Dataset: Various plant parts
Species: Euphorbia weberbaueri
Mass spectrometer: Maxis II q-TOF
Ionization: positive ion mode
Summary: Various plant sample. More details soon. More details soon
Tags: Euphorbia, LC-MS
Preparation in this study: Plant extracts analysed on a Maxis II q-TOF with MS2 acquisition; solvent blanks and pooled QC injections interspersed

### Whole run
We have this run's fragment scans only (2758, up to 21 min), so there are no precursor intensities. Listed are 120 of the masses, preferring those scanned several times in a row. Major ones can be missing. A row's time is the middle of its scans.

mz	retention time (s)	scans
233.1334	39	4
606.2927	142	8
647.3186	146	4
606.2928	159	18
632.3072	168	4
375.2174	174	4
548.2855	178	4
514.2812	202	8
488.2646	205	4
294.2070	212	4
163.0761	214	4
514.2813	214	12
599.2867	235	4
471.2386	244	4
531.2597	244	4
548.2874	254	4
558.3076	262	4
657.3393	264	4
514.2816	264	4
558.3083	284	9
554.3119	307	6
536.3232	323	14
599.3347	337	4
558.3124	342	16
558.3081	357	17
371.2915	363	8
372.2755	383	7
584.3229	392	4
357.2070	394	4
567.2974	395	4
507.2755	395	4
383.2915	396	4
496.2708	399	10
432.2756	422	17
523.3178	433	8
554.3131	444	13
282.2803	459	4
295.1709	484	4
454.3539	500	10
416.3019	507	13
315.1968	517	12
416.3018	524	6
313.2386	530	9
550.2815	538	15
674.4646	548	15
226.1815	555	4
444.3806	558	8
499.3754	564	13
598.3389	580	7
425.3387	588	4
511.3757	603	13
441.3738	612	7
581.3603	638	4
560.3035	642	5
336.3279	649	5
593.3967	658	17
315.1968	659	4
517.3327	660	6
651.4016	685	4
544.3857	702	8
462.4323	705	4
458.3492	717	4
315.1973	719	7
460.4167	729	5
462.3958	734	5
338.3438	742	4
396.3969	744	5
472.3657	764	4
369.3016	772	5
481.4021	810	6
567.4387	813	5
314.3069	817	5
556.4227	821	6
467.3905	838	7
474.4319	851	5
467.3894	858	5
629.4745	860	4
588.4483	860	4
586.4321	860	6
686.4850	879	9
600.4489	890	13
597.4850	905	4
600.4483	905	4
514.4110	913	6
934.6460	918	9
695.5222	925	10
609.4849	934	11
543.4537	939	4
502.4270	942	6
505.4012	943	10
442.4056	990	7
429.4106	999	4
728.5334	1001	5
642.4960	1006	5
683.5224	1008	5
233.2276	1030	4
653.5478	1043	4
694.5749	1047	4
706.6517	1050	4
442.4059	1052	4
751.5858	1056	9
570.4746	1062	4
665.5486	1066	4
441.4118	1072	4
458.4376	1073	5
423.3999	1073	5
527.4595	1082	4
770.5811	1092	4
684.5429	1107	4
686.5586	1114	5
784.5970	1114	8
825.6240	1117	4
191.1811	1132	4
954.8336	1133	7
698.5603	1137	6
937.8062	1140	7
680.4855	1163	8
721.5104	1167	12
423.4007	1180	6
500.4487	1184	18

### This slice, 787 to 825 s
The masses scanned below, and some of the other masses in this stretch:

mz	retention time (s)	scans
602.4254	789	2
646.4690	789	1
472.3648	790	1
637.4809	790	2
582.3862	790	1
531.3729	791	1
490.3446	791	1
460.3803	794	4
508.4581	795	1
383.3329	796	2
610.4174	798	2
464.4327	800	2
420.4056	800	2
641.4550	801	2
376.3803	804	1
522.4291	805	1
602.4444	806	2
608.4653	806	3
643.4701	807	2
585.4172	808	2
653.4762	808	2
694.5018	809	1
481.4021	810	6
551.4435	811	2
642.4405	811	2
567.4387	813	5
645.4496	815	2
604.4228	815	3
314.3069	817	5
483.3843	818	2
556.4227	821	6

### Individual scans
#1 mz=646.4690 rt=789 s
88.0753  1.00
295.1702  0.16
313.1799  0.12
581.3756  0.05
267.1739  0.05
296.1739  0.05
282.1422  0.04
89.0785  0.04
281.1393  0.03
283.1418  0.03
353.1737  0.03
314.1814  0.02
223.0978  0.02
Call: Fragments with one fitting formula: 88.0753 C4H10NO+. Formula candidates: C38H64NO7+, score 0.43.

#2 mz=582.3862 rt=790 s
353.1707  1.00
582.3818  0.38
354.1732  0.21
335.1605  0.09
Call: Formula candidates: C28H56NO11+, score 0.21.

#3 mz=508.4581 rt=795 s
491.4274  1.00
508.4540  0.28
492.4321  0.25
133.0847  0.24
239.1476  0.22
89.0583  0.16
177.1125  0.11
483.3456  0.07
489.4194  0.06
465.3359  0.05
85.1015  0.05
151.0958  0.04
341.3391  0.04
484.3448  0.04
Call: Ion C28H62NO6+, likely [M+NH4]+ of C28H58O6; structure open. Likely class: Organooxygen compounds.
Chance of each structure for C28H58O6 [M+NH4]+:
  0.44 2-[2-[2-[2-(2-octadecoxyethoxy)ethoxy]ethoxy]ethoxy]ethanol, CCCCCCCCCCCCCCCCCCOCCOCCOCCOCCOCCO
  0.56 none of these
Peak formulas, by exact mass:
  508.4540 C28H62NO6+ (precursor)
  491.4274 C28H59O6+ loss of NH3
  239.1476 C10H23O6+
  151.0958 C6H15O4+
  85.1015 C6H13+

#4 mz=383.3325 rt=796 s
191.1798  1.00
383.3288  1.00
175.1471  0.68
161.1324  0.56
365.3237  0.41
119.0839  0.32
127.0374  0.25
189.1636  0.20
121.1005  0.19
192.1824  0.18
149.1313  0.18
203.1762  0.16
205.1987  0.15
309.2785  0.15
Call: The ion is C27H43O+.
Peak formulas, by exact mass:
  383.3288 C27H43O+ (precursor)
  365.3237 C27H41+ loss of H2O
  191.1798 C14H23+ loss of C13H20O
  189.1636 C14H21+ loss of C13H22O
  175.1471 C13H19+
  161.1324 C12H17+
  149.1313 C11H17+
  121.1005 C9H13+
  119.0839 C9H11+

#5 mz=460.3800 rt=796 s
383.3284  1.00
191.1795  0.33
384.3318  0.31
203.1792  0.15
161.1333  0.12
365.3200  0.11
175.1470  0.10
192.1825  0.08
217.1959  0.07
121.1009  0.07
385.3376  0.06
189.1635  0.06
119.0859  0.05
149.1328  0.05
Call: Ion C29H50NO3+, likely [M+NH4]+ of C29H46O3; structure open.
Peak formulas, by exact mass:
  383.3284 C27H43O+ loss of C2H7NO2
  365.3200 C27H41+
  217.1959 C16H25+
  203.1792 C15H23+
  191.1795 C14H23+
  189.1635 C14H21+
  175.1470 C13H19+
  161.1333 C12H17+
  149.1328 C11H17+
  121.1009 C9H13+
  119.0859 C9H11+

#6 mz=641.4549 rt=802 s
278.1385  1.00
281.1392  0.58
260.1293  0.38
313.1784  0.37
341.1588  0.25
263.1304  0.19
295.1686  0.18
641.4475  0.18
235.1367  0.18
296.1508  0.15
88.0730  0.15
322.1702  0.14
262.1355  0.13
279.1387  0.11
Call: Not annotated.

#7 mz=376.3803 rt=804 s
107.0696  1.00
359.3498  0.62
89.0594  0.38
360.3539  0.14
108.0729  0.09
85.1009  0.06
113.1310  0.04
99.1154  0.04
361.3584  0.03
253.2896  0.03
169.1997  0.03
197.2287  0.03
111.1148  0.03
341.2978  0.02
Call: Ion C22H50NO3+, likely [M+NH4]+ of C22H46O3; structure open.
Chance of each structure for C22H46O3 [M+NH4]+:
  0.43 2-(2-octadecoxyethoxy)ethanol, CCCCCCCCCCCCCCCCCCOCCOCCO
  0.03 2-[2-(16-methylheptadecoxy)ethoxy]ethanol, CC(C)CCCCCCCCCCCCCCCOCCOCCO
  0.54 none of these
Peak formulas, by exact mass:
  359.3498 C22H47O3+ loss of NH3
  107.0696 C4H11O3+
  85.1009 C6H13+

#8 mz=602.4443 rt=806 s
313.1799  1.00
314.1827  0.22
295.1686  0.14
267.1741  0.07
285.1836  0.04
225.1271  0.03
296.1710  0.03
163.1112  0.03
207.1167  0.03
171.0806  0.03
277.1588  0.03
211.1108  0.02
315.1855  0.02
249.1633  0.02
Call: Ion C36H60NO6+, likely [M+NH4]+ of C36H56O6; structure open.
Peak formulas, by exact mass:
  313.1799 C20H25O3+
  295.1686 C20H23O2+
  267.1741 C19H23O+

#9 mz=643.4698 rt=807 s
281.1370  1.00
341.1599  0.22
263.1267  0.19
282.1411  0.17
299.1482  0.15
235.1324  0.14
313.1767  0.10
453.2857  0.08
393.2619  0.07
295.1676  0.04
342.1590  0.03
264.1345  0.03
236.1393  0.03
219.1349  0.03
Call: Ion formula probably C38H63N2O6+. Another ion of the same compound would help confirm this.
Peak formulas, by exact mass:
  393.2619 C23H37O5+
  299.1482 C15H23O6+
  281.1370 C15H21O5+
  263.1267 C15H19O4+
  235.1324 C14H19O3+

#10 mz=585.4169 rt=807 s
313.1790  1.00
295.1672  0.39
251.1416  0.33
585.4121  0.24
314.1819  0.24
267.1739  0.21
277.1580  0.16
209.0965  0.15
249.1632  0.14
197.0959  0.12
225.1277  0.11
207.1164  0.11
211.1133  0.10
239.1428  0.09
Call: Comes out with scan 8, and the two masses fit one molecule, C36H56O6, as [M+NH4]+ there and [M+H]+ here. The ion is then C36H57O6+.
Chance of each structure for C36H56O6 [M+H]+:
  0.14 CCCCCCC=CCCCCCCCC(=O)OC1C(C)=CC23C(=O)C(C=C(CO)C(O)C12O)C1C(CC3C)C1(C)C
  0.86 none of these
Peak formulas, by exact mass:
  585.4121 C36H57O6+ (precursor)
  313.1790 C20H25O3+
  295.1672 C20H23O2+
  277.1580 C20H21O+
  267.1739 C19H23O+
  251.1416 C18H19O+
  249.1632 C19H21+
  239.1428 C17H19O+
  225.1277 C16H17O+
  211.1133 C15H15O+
  209.0965 C15H13O+
  207.1164 C16H15+
  197.0959 C14H13O+

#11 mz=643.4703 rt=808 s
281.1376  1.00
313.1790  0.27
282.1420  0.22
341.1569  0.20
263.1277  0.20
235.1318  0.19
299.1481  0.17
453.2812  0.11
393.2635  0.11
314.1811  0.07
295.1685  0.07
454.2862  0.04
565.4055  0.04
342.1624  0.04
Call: Ion formula probably C38H63N2O6+. Another ion of the same compound would help confirm this.
Peak formulas, by exact mass:
  565.4055 C35H53N2O4+
  393.2635 C23H37O5+
  341.1569 C24H21O2+
  313.1790 C20H25O3+
  299.1481 C15H23O6+
  295.1685 C20H23O2+
  281.1376 C15H21O5+
  263.1277 C15H19O4+
  235.1318 C14H19O3+

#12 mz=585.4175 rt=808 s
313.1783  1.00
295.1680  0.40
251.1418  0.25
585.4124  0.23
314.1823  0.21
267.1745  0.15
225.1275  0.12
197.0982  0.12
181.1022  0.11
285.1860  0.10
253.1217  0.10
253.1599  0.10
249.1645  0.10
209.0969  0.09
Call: Elutes with scan 8, and the two masses fit one molecule, C36H56O6, as [M+NH4]+ there and [M+H]+ here. So this ion is probably C36H57O6+.
Peak formulas, by exact mass:
  585.4124 C36H57O6+ (precursor)
  313.1783 C20H25O3+
  295.1680 C20H23O2+
  285.1860 C19H25O2+
  267.1745 C19H23O+
  253.1599 C18H21O+
  253.1217 C17H17O2+
  251.1418 C18H19O+
  249.1645 C19H21+
  225.1275 C16H17O+
  209.0969 C15H13O+
  181.1022 C14H13+

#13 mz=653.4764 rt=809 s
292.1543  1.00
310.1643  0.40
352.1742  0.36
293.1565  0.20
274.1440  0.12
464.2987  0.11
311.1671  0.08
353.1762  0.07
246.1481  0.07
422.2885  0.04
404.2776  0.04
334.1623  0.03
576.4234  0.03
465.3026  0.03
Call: Ion formula probably C36H65N2O8+. This scan alone may not settle the call.
Peak formulas, by exact mass:
  464.2987 C26H42NO6+ loss of C10H23NO2
  422.2885 C24H40NO5+
  352.1742 C18H26NO6+
  310.1643 C16H24NO5+
  292.1543 C16H22NO4+
  274.1440 C16H20NO3+
  246.1481 C15H20NO2+

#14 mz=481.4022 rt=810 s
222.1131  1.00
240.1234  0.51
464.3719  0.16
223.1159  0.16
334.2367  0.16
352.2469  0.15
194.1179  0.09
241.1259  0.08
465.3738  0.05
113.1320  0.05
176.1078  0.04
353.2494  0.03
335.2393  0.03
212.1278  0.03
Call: Ion C28H53N2O4+, likely [M+NH4]+ of C28H49NO4; structure open. This scan alone may not settle the call.
Peak formulas, by exact mass:
  464.3719 C28H50NO4+ loss of NH3
  352.2469 C20H34NO4+ loss of C8H19N
  240.1234 C12H18NO4+
  222.1131 C12H16NO3+
  194.1179 C11H16NO2+
  176.1078 C11H14NO+
  113.1320 C8H17+

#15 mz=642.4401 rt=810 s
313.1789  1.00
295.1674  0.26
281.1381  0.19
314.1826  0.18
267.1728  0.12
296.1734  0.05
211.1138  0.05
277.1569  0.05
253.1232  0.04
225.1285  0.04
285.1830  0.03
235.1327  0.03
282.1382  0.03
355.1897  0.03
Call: Ion formula probably C38H60NO7+. This scan alone may not settle the call.
Peak formulas, by exact mass:
  313.1789 C20H25O3+
  295.1674 C20H23O2+
  281.1381 C15H21O5+
  277.1569 C20H21O+
  267.1728 C19H23O+
  253.1232 C17H17O2+
  211.1138 C15H15O+

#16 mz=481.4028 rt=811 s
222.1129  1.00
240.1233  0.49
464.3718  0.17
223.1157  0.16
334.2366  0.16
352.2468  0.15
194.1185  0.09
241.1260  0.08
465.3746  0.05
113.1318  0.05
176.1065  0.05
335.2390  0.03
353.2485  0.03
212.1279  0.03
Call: Ion C28H53N2O4+, likely [M+NH4]+ of C28H49NO4; structure open. This scan alone may not settle the call.
Peak formulas, by exact mass:
  464.3718 C28H50NO4+ loss of NH3
  352.2468 C20H34NO4+ loss of C8H19N
  240.1233 C12H18NO4+
  222.1129 C12H16NO3+
  194.1185 C11H16NO2+
  176.1065 C11H14NO+
  113.1318 C8H17+

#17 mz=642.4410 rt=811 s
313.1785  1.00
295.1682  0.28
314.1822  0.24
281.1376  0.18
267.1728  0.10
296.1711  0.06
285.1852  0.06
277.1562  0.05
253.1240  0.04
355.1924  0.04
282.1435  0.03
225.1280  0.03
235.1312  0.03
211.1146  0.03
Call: Ion formula probably C38H60NO7+. This scan alone may not settle the call.
Peak formulas, by exact mass:
  313.1785 C20H25O3+
  295.1682 C20H23O2+
  285.1852 C19H25O2+
  281.1376 C15H21O5+
  277.1562 C20H21O+
  267.1728 C19H23O+
  253.1240 C17H17O2+

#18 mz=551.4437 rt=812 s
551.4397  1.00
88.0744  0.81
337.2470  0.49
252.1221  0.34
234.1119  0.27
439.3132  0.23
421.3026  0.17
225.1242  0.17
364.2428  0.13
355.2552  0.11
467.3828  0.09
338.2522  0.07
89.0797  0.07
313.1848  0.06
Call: Fragments with one fitting formula: 88.0744 C4H10NO+. Formula candidates: C32H59N2O5+, score 0.11.

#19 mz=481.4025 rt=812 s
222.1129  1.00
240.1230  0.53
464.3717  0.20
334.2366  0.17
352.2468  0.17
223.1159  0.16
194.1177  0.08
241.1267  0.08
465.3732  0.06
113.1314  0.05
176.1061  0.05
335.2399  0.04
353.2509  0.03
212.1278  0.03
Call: Ion C28H53N2O4+, likely [M+NH4]+ of C28H49NO4; structure open. This scan alone may not settle the call.
Peak formulas, by exact mass:
  464.3717 C28H50NO4+ loss of NH3
  352.2468 C20H34NO4+ loss of C8H19N
  240.1230 C12H18NO4+
  222.1129 C12H16NO3+
  194.1177 C11H16NO2+
  176.1061 C11H14NO+
  113.1314 C8H17+

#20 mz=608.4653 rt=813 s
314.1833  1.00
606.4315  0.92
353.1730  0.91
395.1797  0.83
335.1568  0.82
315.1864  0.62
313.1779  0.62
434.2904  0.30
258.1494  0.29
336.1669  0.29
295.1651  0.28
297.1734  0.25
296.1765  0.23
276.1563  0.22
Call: Ion formula probably C34H62N3O6+. Another ion of the same compound would help confirm this.
Peak formulas, by exact mass:
  434.2904 C25H40NO5+ loss of C9H22N2O
  353.1730 C17H25N2O6+
  315.1864 C22H23N2+
  296.1765 C18H22N3O+
  295.1651 C15H23N2O4+
  258.1494 C16H20NO2+

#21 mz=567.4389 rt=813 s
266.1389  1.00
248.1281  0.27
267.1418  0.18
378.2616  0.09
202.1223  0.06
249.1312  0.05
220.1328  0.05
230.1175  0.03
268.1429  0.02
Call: Ion C32H59N2O6+, likely [M+NH4]+ of C32H55NO6; structure open.
Peak formulas, by exact mass:
  378.2616 C22H36NO4+ loss of C10H23NO2
  266.1389 C14H20NO4+
  248.1281 C14H18NO3+
  220.1328 C13H18NO2+
  202.1223 C13H16NO+

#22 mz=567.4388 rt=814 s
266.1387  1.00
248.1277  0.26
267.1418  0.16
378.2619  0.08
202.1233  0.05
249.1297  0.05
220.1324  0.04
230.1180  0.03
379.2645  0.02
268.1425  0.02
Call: Ion C32H59N2O6+, likely [M+NH4]+ of C32H55NO6; structure open.
Peak formulas, by exact mass:
  378.2619 C22H36NO4+ loss of C10H23NO2
  266.1387 C14H20NO4+
  248.1277 C14H18NO3+
  220.1324 C13H18NO2+
  202.1233 C13H16NO+

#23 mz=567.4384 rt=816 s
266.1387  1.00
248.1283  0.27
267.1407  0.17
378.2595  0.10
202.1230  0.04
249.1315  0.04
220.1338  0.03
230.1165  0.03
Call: Ion C32H59N2O6+, likely [M+NH4]+ of C32H55NO6; structure open.
Peak formulas, by exact mass:
  378.2595 C22H36NO4+ loss of C10H23NO2
  266.1387 C14H20NO4+
  248.1283 C14H18NO3+

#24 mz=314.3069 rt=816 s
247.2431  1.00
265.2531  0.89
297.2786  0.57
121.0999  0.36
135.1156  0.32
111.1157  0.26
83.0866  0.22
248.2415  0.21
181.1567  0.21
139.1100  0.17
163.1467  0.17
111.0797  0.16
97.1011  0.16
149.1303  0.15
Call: Tentatively the lipid FA 18:1 methyl ester (C19H36O2, [M+NH4]+).
Peak formulas, by exact mass:
  297.2786 C19H37O2+ loss of NH3
  265.2531 C18H33O+
  247.2431 C18H31+
  163.1467 C12H19+
  149.1303 C11H17+
  139.1100 C9H15O+
  135.1156 C10H15+
  121.0999 C9H13+
  111.1157 C8H15+
  111.0797 C7H11O+
  97.1011 C7H13+
  83.0866 C6H11+

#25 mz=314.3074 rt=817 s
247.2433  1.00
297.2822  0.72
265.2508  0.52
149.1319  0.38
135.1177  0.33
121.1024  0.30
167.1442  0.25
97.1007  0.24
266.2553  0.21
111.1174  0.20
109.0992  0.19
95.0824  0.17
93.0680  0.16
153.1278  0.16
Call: Tentatively the lipid FA 18:1 methyl ester (C19H36O2, [M+NH4]+).
Peak formulas, by exact mass:
  265.2508 C18H33O+
  247.2433 C18H31+
  167.1442 C11H19O+
  153.1278 C10H17O+
  149.1319 C11H17+
  135.1177 C10H15+
  121.1024 C9H13+
  111.1174 C8H15+
  109.0992 C8H13+
  97.1007 C7H13+
  93.0680 C7H9+

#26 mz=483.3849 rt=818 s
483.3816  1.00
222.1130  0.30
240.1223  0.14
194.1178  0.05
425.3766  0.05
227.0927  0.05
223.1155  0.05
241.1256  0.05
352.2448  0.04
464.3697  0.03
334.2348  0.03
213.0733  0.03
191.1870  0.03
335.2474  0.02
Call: Ion formula probably C32H51O3+. This scan alone may not settle the call.

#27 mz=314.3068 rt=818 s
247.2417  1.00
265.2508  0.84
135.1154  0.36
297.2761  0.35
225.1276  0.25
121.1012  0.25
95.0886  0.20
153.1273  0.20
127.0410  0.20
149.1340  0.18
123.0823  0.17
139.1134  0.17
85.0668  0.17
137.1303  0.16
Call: Tentatively the lipid FA 18:1 methyl ester (C19H36O2, [M+NH4]+).
Peak formulas, by exact mass:
  297.2761 C19H37O2+ loss of NH3
  265.2508 C18H33O+
  247.2417 C18H31+
  153.1273 C10H17O+
  149.1340 C11H17+
  137.1303 C10H17+
  135.1154 C10H15+
  121.1012 C9H13+

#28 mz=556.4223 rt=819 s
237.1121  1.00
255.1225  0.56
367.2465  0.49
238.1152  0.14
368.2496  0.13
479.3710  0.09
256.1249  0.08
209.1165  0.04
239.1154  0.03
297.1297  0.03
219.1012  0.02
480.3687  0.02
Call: Ion C31H58NO7+, likely [M+NH4]+ of C31H54O7; structure open. This scan alone may not settle the call.
Peak formulas, by exact mass:
  479.3710 C29H51O5+ loss of C2H7NO2
  367.2465 C21H35O5+ loss of C10H23NO2
  255.1225 C13H19O5+
  237.1121 C13H17O4+
  209.1165 C12H17O3+

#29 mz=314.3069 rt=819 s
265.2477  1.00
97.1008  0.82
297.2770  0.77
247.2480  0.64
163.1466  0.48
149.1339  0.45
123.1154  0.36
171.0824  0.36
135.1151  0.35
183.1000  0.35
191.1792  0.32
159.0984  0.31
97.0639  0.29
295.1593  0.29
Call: Ion formula probably C19H40NO2+. Much of the strong signal is not assigned to this ion.

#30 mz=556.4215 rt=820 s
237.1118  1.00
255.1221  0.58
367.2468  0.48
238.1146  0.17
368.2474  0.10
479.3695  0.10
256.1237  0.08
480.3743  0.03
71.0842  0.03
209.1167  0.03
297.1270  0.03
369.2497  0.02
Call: Ion C31H58NO7+, likely [M+NH4]+ of C31H54O7; structure open. This scan alone may not settle the call.
Peak formulas, by exact mass:
  479.3695 C29H51O5+ loss of C2H7NO2
  367.2468 C21H35O5+ loss of C10H23NO2
  255.1221 C13H19O5+
  237.1118 C13H17O4+

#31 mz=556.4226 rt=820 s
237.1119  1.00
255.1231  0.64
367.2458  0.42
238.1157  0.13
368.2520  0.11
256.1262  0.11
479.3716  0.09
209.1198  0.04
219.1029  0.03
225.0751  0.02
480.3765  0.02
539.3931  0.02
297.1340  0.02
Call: Ion C31H58NO7+, likely [M+NH4]+ of C31H54O7; structure open.
Peak formulas, by exact mass:
  479.3716 C29H51O5+ loss of C2H7NO2
  367.2458 C21H35O5+ loss of C10H23NO2
  255.1231 C13H19O5+
  237.1119 C13H17O4+

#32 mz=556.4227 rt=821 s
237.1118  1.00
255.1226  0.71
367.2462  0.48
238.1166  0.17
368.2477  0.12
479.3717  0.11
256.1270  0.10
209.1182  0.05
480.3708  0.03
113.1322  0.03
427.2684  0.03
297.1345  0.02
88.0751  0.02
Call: Ion C31H58NO7+, likely [M+NH4]+ of C31H54O7; structure open. This scan alone may not settle the call.
Peak formulas, by exact mass:
  479.3717 C29H51O5+ loss of C2H7NO2
  367.2462 C21H35O5+ loss of C10H23NO2
  255.1226 C13H19O5+
  237.1118 C13H17O4+
  209.1182 C12H17O3+

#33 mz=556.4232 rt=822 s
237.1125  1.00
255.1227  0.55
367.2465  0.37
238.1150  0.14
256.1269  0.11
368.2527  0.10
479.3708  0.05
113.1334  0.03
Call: Ion C31H58NO7+, likely [M+NH4]+ of C31H54O7; structure open.
Peak formulas, by exact mass:
  479.3708 C29H51O5+ loss of C2H7NO2
  367.2465 C21H35O5+ loss of C10H23NO2
  255.1227 C13H19O5+
  237.1125 C13H17O4+

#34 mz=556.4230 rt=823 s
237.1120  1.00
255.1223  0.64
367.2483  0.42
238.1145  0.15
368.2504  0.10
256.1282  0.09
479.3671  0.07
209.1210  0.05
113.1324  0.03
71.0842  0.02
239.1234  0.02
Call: Ion C31H58NO7+, likely [M+NH4]+ of C31H54O7; structure open.
Peak formulas, by exact mass:
  479.3671 C29H51O5+ loss of C2H7NO2
  367.2483 C21H35O5+ loss of C10H23NO2
  255.1223 C13H19O5+
  237.1120 C13H17O4+

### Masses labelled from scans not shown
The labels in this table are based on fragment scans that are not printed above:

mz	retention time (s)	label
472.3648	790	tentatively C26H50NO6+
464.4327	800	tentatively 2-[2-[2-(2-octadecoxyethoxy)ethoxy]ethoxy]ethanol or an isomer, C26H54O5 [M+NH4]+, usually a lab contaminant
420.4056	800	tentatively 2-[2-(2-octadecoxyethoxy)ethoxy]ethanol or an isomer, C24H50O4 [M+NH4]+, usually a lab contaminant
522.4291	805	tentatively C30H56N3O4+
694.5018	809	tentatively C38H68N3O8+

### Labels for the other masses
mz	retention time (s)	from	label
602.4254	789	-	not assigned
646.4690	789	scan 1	not assigned
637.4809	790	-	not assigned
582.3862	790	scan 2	not assigned
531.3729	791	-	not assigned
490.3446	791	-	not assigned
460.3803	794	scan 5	probably C29H46O3 [M+NH4]+
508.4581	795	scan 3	probably C28H58O6 [M+NH4]+
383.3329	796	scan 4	C27H43O+
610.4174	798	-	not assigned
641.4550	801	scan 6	not assigned
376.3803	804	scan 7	probably C22H46O3 [M+NH4]+
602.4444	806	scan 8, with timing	probably [M+NH4]+ of the molecule that gives 585.4172 (C36H56O6)
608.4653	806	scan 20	tentatively C34H62N3O6+
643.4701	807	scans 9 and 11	tentatively C38H63N2O6+
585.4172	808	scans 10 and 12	probably C36H56O6 [M+H]+
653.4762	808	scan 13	tentatively C36H65N2O8+
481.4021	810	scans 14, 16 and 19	probably C28H49NO4 [M+NH4]+
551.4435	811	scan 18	not assigned
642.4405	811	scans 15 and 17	tentatively C38H60NO7+
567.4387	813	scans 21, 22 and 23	probably C32H55NO6 [M+NH4]+
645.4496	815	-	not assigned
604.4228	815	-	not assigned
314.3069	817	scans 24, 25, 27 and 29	tentatively FA 18:1 methyl ester, C19H36O2 [M+NH4]+
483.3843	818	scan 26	tentatively C32H51O3+
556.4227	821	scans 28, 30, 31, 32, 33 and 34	probably C31H54O7 [M+NH4]+

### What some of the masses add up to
- At 808 s, 2 masses probably come from one molecule, C36H56O6: 585.4172 [M+H]+ and 602.4444 [M+NH4]+.